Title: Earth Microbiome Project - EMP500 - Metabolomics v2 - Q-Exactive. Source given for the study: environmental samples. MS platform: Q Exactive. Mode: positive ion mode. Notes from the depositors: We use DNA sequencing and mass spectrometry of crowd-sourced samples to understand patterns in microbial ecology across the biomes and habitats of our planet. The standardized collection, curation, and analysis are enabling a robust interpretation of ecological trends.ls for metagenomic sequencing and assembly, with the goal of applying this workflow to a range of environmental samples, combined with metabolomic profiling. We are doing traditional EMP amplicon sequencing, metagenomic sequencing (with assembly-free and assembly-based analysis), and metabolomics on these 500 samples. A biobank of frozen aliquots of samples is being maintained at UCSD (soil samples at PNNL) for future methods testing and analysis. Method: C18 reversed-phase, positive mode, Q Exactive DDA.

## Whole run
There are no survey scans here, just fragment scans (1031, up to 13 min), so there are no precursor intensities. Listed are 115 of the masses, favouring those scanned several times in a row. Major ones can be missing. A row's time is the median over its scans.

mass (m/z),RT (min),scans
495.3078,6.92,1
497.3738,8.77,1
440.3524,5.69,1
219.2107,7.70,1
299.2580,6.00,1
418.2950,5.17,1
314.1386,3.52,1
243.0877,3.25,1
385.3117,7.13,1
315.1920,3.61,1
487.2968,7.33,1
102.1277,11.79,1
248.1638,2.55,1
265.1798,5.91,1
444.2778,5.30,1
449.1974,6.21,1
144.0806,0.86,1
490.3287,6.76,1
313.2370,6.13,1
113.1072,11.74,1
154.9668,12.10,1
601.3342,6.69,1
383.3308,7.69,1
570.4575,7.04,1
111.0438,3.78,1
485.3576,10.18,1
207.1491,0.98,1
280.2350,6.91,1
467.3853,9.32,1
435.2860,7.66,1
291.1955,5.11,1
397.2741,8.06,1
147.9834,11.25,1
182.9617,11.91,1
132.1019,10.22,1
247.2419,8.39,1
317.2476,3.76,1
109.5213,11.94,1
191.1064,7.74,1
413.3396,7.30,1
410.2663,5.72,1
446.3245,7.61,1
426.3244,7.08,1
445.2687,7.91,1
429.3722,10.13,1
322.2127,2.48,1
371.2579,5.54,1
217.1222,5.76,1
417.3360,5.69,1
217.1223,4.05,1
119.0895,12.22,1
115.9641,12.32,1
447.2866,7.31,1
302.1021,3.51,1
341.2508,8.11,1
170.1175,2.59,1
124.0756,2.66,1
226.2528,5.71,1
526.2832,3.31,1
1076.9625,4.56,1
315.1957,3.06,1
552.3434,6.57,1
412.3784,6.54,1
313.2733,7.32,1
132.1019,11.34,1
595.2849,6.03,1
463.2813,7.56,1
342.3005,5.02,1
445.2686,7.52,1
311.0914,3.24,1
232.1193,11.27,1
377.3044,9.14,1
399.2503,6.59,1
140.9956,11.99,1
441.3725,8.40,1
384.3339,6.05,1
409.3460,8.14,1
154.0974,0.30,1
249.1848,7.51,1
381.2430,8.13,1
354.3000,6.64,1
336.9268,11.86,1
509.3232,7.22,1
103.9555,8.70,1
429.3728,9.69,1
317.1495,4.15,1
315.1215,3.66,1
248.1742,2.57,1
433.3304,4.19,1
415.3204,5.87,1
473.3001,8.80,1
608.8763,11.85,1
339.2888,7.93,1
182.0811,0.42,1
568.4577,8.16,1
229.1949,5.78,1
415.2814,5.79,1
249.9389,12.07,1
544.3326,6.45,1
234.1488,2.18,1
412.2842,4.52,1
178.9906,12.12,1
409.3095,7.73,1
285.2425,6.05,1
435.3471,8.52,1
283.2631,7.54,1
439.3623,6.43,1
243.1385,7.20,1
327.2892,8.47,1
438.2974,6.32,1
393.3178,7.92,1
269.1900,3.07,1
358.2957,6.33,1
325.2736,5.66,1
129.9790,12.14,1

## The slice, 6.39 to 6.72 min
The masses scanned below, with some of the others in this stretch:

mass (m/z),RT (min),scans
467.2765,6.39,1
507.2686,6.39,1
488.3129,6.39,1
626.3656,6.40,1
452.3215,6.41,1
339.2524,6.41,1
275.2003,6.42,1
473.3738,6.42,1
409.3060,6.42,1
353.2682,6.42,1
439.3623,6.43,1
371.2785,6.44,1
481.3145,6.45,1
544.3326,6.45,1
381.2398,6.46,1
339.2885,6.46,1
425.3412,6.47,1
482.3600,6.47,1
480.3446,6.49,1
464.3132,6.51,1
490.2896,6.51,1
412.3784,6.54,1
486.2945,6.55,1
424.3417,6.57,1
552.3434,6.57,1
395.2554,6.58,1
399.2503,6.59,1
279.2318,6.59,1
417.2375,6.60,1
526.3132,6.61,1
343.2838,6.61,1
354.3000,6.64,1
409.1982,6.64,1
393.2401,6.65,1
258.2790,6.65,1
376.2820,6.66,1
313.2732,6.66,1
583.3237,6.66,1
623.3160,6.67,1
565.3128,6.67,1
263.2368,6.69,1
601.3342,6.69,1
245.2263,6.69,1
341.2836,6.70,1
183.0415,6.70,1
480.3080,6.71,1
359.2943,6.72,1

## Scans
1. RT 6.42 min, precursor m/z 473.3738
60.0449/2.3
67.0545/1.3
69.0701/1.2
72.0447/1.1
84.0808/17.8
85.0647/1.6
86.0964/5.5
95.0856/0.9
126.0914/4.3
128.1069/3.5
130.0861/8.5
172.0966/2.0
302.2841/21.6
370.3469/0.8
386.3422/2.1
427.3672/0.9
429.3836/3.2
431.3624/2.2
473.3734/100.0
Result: C29H49N2O3+; most likely C29H48N2O3 as [M+H]+. No structure assigned. Confidence 0.81.
Structure candidates for C29H48N2O3 [M+H]+, most likely first: 0.17 CC(=O)NC(CCCCN=C(C)C1CCC2C3CCC4CCCCC4(C)C3CCC12C)C(=O)O (in silico) | 0.03 CC(=O)NC(CCCCNC=CC1CCC2C3CCC4CCCCC4(C)C3CCC12C)C(=O)O (in silico) | 0.80 other

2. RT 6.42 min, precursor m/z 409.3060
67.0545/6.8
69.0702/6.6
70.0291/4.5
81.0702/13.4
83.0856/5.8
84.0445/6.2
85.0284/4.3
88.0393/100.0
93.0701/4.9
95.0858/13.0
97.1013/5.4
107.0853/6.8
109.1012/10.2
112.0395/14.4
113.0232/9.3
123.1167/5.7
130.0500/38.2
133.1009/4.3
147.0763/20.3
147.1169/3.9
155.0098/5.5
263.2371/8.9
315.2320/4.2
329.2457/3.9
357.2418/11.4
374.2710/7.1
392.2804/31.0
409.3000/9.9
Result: Precursor loses NH3 to 392.2804. Peaks explained: 130.0500 C5H8NO3+, 88.0393 C3H6NO2+. Likely the lipid FA 19:2 amide of asparagine (C23H40N2O4, [M+H]+). Confidence 0.80.

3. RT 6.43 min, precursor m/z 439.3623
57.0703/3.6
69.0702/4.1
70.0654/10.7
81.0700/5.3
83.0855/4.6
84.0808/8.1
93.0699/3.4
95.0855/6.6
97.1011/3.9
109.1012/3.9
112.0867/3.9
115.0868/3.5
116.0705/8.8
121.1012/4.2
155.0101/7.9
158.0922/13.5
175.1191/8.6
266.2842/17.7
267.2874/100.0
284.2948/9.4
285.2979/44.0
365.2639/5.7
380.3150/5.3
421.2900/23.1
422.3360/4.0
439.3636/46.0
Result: Small ions: 158.0922 C6H12N3O2+, 116.0705 C5H10NO2+, 95.0855 C7H11+, 84.0808 C5H10N+, 70.0654 C4H8N+. No confident formula. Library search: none.

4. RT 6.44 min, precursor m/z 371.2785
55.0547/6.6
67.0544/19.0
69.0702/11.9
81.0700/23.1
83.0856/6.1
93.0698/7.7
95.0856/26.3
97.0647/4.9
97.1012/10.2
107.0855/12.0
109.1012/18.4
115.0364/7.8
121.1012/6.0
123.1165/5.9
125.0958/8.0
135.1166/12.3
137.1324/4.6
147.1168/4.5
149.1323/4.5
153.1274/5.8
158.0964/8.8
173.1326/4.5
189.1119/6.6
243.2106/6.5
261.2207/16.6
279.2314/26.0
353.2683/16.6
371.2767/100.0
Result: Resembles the [M+H]+ spectrum of MG 18:3 (m/z 353.2686); the precursor differs by +H2O. (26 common, 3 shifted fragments) That gives C21H39O5+. The formula is firmer than the structure.

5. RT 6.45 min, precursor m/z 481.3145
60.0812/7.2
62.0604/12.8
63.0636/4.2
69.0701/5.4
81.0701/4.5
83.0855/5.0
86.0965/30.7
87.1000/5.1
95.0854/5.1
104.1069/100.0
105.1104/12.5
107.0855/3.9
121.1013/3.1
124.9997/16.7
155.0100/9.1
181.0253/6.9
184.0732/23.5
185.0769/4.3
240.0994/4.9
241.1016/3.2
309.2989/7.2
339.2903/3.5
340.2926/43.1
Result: Small ions: 104.1069 C5H14NO+, 86.0965 C5H12N+, 69.0701 C5H9+, 62.0604 C2H8NO+, 60.0812 C3H10N+. Possible markers: 104.1069 (choline). No confident formula. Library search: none.

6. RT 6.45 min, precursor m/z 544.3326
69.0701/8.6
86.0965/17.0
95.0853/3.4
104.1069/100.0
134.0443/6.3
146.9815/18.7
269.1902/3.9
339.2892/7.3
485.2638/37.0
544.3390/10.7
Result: Small ions: 104.1069 C5H14NO+, 86.0965 C5H12N+, 69.0701 C5H9+. Possible markers: 104.1069 (choline), 86.0965 (leucine or isoleucine immonium). No confident formula. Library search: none.

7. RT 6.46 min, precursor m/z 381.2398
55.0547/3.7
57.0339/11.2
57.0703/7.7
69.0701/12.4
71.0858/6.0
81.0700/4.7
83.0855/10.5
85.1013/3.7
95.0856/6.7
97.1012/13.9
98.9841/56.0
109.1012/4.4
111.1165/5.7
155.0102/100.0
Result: Peaks explained: 155.0102 C3H8O5P+, 98.9841 H4O4P+, 97.1012 C7H13+, 83.0855 C6H11+, 69.0701 C5H9+, 57.0339 C3H5O+. Best ion formula, uncertain: C18H38O6P+. Confidence 0.65.

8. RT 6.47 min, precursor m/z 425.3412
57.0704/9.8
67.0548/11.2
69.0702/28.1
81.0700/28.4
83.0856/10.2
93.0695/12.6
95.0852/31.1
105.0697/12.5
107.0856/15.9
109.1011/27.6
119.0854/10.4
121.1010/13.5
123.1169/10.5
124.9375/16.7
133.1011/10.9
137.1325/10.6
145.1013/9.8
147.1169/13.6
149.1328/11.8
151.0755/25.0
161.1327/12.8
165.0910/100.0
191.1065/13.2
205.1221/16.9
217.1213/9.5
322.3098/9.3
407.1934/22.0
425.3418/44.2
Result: Peaks explained: 165.0910 C10H13O2+, 95.0852 C7H11+. [M+H]+ of C29H44O2; a weak lead is alpha-Tocotrienol, CC(C)=CCCC(C)=CCCC(C)=CCCC1(C)CCc2c(C)c(O)c(C)c(C)c2O1 or something close to it. Confidence 0.52. Class: Prenol lipids.
Structure candidates for C29H44O2 [M+H]+, most likely first: 0.49 alpha-Tocotrienol, CC(C)=CCCC(C)=CCCC(C)=CCCC1(C)CCc2c(C)c(O)c(C)c(C)c2O1 | 0.03 C=CC(=C(C)CCC=C(C)CCCC(C)C)C1(C)CCc2c(C)c(O)c(C)c(C)c2O1 | 0.48 other

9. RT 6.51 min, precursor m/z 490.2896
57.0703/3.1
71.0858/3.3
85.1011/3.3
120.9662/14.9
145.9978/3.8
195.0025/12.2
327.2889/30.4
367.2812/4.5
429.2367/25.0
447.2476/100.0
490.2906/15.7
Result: Assigned ions: 447.2476 C20H41NaO7P+, 429.2367 C20H39NaO6P+, 327.2889 C20H39O3+. A weak lead: LPE 17:0, C22H46NO7P, [M+Na]+. Confidence 0.96.

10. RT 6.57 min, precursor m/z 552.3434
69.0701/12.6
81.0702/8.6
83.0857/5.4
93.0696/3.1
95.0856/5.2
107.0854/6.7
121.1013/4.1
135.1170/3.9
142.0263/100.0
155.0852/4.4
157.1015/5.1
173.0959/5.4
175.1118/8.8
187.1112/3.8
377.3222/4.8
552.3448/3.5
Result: Small ions: 107.0854 C8H11+, 95.0856 C7H11+, 83.0857 C6H11+, 81.0702 C6H9+, 69.0701 C5H9+. No confident formula. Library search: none.

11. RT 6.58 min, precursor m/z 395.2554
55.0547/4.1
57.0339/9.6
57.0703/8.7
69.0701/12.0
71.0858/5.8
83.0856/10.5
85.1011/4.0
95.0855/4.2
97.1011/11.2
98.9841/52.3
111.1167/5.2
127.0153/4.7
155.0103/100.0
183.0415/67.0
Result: Fragments: 183.0415 C5H12O5P+, 155.0103 C3H8O5P+, 98.9841 H4O4P+, 69.0701 C5H9+. A weak lead: LPA O-16:1, C19H39O6P, [M+H]+. Confidence 0.57.

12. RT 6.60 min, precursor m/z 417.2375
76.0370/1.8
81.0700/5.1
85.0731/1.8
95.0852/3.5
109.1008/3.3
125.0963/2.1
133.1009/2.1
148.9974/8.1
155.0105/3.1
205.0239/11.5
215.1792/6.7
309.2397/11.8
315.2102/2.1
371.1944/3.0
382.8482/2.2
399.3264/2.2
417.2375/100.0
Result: Appears at about the same time as scan 11, and together they fit one molecule, C19H39O6P, as [M+H]+ there and [M+Na]+ here. That would make the ion C19H39NaO6P+.

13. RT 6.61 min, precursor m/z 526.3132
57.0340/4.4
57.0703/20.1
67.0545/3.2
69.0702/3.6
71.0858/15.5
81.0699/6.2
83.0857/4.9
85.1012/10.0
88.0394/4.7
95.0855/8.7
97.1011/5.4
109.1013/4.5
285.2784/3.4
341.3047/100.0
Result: Fragment formulas: 341.3047 C21H41O3+, 71.0858 C5H11+, 57.0703 C4H9+. Composition C24H49NO9P+; not identified further. Confidence 1.00. Class: Glycerophospholipids.

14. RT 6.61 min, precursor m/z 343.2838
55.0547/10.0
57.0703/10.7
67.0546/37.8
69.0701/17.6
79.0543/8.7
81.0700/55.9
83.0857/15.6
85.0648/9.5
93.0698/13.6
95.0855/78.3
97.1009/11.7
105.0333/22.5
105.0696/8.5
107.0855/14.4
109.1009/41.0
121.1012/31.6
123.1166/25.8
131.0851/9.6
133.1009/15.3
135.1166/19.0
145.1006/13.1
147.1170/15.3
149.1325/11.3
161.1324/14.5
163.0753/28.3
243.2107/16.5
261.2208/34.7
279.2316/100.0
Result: Assigned product ions: 279.2316 C18H31O2+, 261.2208 C18H29O+, 109.1009 C8H13+, 95.0855 C7H11+, 81.0700 C6H9+, 67.0546 C5H7+. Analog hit: FA 18:1;O2 | [M+H]+ | delta +28.0313 | +C2H4. 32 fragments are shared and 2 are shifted. Likely C20H38O4, observed as [M+H]+. The scaffold is a hypothesis.

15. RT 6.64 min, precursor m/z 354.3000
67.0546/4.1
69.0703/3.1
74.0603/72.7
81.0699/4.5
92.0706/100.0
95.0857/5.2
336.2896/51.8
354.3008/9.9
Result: Precursor loses H2O to 336.2896. Peaks explained: 92.0706 C3H10NO2+, 74.0603 C3H8NO+. Likely the lipid FA 18:2 amide of serinol (C21H39NO3, [M+H]+). Confidence 0.74.

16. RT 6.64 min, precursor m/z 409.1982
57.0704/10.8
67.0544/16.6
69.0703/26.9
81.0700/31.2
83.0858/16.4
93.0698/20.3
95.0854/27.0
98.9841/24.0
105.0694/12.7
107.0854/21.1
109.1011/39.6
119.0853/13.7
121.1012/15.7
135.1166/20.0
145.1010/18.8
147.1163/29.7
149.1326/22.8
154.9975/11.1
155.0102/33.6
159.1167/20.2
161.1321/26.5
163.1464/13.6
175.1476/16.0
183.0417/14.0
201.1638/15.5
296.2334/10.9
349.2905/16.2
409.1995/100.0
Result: Peaks explained: 109.1011 C8H13+, 81.0700 C6H9+. Best ion formula, uncertain: C23H30NaO5+. Confidence 0.54.
Structure candidates for C23H30O5 [M+Na]+, most likely first: 0.10 Stachybotrydial, CC1CCC2C(C)(C)C(O)CCC2(C)C12Cc1c(O)cc(C=O)c(C=O)c1O2 | 0.90 other

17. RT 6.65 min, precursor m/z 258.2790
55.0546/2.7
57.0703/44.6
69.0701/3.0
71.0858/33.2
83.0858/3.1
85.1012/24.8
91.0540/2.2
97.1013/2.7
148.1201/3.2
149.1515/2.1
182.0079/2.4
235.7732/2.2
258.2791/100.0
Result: Fragments: 85.1012 C6H13+, 83.0858 C6H11+, 71.0858 C5H11+, 57.0703 C4H9+. Composition C16H36NO+; not identified further. Confidence 1.00.

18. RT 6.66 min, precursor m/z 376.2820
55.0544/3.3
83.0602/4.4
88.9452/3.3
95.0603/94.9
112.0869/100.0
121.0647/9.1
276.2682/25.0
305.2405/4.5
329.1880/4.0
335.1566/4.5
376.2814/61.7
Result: Appears at about the same time as scan 15, and together they fit one molecule, C21H39NO3, as [M+H]+ there and [M+Na]+ here. The ion is then C21H39NNaO3+.

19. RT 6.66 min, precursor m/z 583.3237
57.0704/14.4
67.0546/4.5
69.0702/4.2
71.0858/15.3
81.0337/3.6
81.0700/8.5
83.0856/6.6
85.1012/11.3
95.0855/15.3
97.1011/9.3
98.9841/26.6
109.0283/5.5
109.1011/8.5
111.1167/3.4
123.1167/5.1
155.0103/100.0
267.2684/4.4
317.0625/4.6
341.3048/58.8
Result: Peaks explained: 341.3048 C21H41O3+, 155.0103 C3H8O5P+, 98.9841 H4O4P+, 95.0855 C7H11+, 71.0858 C5H11+, 57.0704 C4H9+. Likely the lipid LPI 18:0 (C27H53O12P, [M+H-H2O]+). Confidence 0.81.

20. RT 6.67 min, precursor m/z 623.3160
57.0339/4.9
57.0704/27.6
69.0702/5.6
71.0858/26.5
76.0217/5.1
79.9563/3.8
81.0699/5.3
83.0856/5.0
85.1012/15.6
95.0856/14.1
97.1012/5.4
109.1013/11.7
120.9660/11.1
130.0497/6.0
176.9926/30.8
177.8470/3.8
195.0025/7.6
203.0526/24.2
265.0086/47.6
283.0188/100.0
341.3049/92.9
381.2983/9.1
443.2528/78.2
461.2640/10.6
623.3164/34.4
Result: Precursor loses C6H10O5 to 461.2640, C6H12O6 to 443.2528. Assigned ions: 443.2528 C21H41NaO6P+, 341.3049 C21H41O3+, 283.0188 C6H13NaO9P+, 265.0086 C6H11NaO8P+, 176.9926 C3H7NaO5P+, 57.0704 C4H9+. Likely the lipid LPI 18:0 (C27H53O12P, [M+Na]+). Confidence 0.77.

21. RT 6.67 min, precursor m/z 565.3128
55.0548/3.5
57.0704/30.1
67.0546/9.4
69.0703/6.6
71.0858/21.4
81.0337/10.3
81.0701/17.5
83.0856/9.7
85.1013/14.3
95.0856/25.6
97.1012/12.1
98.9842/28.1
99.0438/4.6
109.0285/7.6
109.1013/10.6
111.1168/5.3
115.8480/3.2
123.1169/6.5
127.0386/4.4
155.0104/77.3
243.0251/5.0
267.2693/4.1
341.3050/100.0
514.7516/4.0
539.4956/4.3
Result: Appears at about the same time as scan 19, and together they fit one molecule, C27H53O12P, as [M+H-H2O]+ there and [M+H-2H2O]+ here. Fragment formulas: 341.3050 C21H41O3+, 155.0104 C3H8O5P+, 98.9842 H4O4P+, 57.0704 C4H9+. Likely the lipid LPI 18:0 (C27H53O12P, [M+H-2H2O]+). Confidence 0.73.

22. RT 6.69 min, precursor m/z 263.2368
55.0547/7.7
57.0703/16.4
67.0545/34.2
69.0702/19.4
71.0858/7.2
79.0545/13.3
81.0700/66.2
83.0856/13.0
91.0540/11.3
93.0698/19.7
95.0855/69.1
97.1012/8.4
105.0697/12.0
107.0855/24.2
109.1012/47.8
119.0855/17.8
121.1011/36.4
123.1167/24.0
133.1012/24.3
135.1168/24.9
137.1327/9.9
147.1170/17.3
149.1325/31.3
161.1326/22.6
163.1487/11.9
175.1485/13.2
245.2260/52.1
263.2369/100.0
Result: Precursor loses H2O to 245.2260. Fragments: 95.0855 C7H11+, 81.0700 C6H9+. Composition C18H31O+; not identified further. Confidence 1.00. Class: Fatty Acyls.

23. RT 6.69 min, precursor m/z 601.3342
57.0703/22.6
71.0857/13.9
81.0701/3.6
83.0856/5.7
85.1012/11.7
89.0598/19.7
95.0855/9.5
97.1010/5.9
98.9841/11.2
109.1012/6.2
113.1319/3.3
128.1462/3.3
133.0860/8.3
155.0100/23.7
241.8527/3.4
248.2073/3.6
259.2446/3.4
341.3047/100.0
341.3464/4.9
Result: Appears at about the same time as scan 19, and together they fit one molecule, C27H53O12P, as [M+H-H2O]+ there and [M+H]+ here. Assigned product ions: 341.3047 C21H41O3+, 155.0100 C3H8O5P+, 89.0598 C4H9O2+, 57.0703 C4H9+. Likely the lipid LPI 18:0 (C27H53O12P, [M+H]+). Confidence 0.71.

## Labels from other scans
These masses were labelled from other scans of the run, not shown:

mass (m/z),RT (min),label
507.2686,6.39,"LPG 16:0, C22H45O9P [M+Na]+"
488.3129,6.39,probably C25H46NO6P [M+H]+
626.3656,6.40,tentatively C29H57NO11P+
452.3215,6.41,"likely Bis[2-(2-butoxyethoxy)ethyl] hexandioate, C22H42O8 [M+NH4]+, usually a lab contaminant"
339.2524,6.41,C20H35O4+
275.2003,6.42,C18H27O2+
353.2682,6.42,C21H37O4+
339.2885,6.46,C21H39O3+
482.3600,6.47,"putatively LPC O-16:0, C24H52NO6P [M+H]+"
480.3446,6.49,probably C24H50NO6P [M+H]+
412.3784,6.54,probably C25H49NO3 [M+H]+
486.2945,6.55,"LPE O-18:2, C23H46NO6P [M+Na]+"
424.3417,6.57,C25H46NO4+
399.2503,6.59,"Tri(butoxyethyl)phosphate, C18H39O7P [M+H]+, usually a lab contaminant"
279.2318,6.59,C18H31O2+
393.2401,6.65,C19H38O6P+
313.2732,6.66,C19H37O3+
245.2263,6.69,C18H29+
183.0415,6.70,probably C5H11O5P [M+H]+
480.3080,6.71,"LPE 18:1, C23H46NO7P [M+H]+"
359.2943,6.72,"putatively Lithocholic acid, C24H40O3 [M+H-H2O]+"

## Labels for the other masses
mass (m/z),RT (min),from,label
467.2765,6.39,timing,probably [M+H-H2O]+ of the molecule that gives 507.2686 (LPG 16:0)
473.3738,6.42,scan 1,probably C29H48N2O3 [M+H]+
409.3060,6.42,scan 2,"likely FA 19:2 amide of asparagine, C23H40N2O4 [M+H]+"
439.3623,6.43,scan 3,unknown
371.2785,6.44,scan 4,C21H39O5+
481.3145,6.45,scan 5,unknown
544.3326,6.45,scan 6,unknown
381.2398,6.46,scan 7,tentatively C18H38O6P+
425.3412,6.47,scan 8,"tentatively alpha-Tocotrienol or an isomer, C29H44O2 [M+H]+"
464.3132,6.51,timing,probably [M+H]+ of the molecule that gives 486.2945 (LPE O-18:2)
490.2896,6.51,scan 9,"tentatively LPE 17:0, C22H46NO7P [M+Na]+"
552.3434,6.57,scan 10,unknown
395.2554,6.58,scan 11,"tentatively LPA O-16:1, C19H39O6P [M+H]+"
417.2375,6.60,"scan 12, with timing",probably [M+Na]+ of the molecule that gives 395.2554 (tentatively LPA O-16:1)
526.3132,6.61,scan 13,C24H49NO9P+
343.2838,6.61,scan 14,probably C20H38O4 [M+H]+
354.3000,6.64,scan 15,"likely FA 18:2 amide of serinol, C21H39NO3 [M+H]+"
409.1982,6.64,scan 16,tentatively C23H30NaO5+
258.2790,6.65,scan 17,C16H36NO+
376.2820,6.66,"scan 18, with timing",probably [M+Na]+ of the molecule that gives 354.3000 (likely FA 18:2 amide of serinol)
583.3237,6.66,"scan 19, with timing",probably [M+H-H2O]+ of the molecule that gives 601.3342 (likely LPI 18:0)
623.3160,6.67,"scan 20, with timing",probably [M+Na]+ of the molecule that gives 601.3342 (likely LPI 18:0)
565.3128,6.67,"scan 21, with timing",probably [M+H-2H2O]+ of the molecule that gives 601.3342 (likely LPI 18:0)
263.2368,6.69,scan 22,C18H31O+
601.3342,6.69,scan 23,"likely LPI 18:0, C27H53O12P [M+H]+"
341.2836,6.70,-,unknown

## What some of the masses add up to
- At 6.39 min, 2 masses probably come from one molecule, LPG 16:0 (C22H45O9P): 507.2686 [M+Na]+ and 467.2765 [M+H-H2O]+.
- At 6.55 min, 2 masses probably come from one molecule, LPE O-18:2 (C23H46NO6P): 486.2945 [M+Na]+ and 464.3132 [M+H]+.
- At 6.58 min, 2 masses probably come from one molecule, tentatively LPA O-16:1 (C19H39O6P): 395.2554 [M+H]+ and 417.2375 [M+Na]+.
- At 6.64 min, 2 masses probably come from one molecule, likely FA 18:2 amide of serinol (C21H39NO3): 354.3000 [M+H]+ and 376.2820 [M+Na]+.
- At 6.69 min, 4 masses probably come from one molecule, likely LPI 18:0 (C27H53O12P): 601.3342 [M+H]+, 623.3160 [M+Na]+, 583.3237 [M+H-H2O]+ and 565.3128 [M+H-2H2O]+.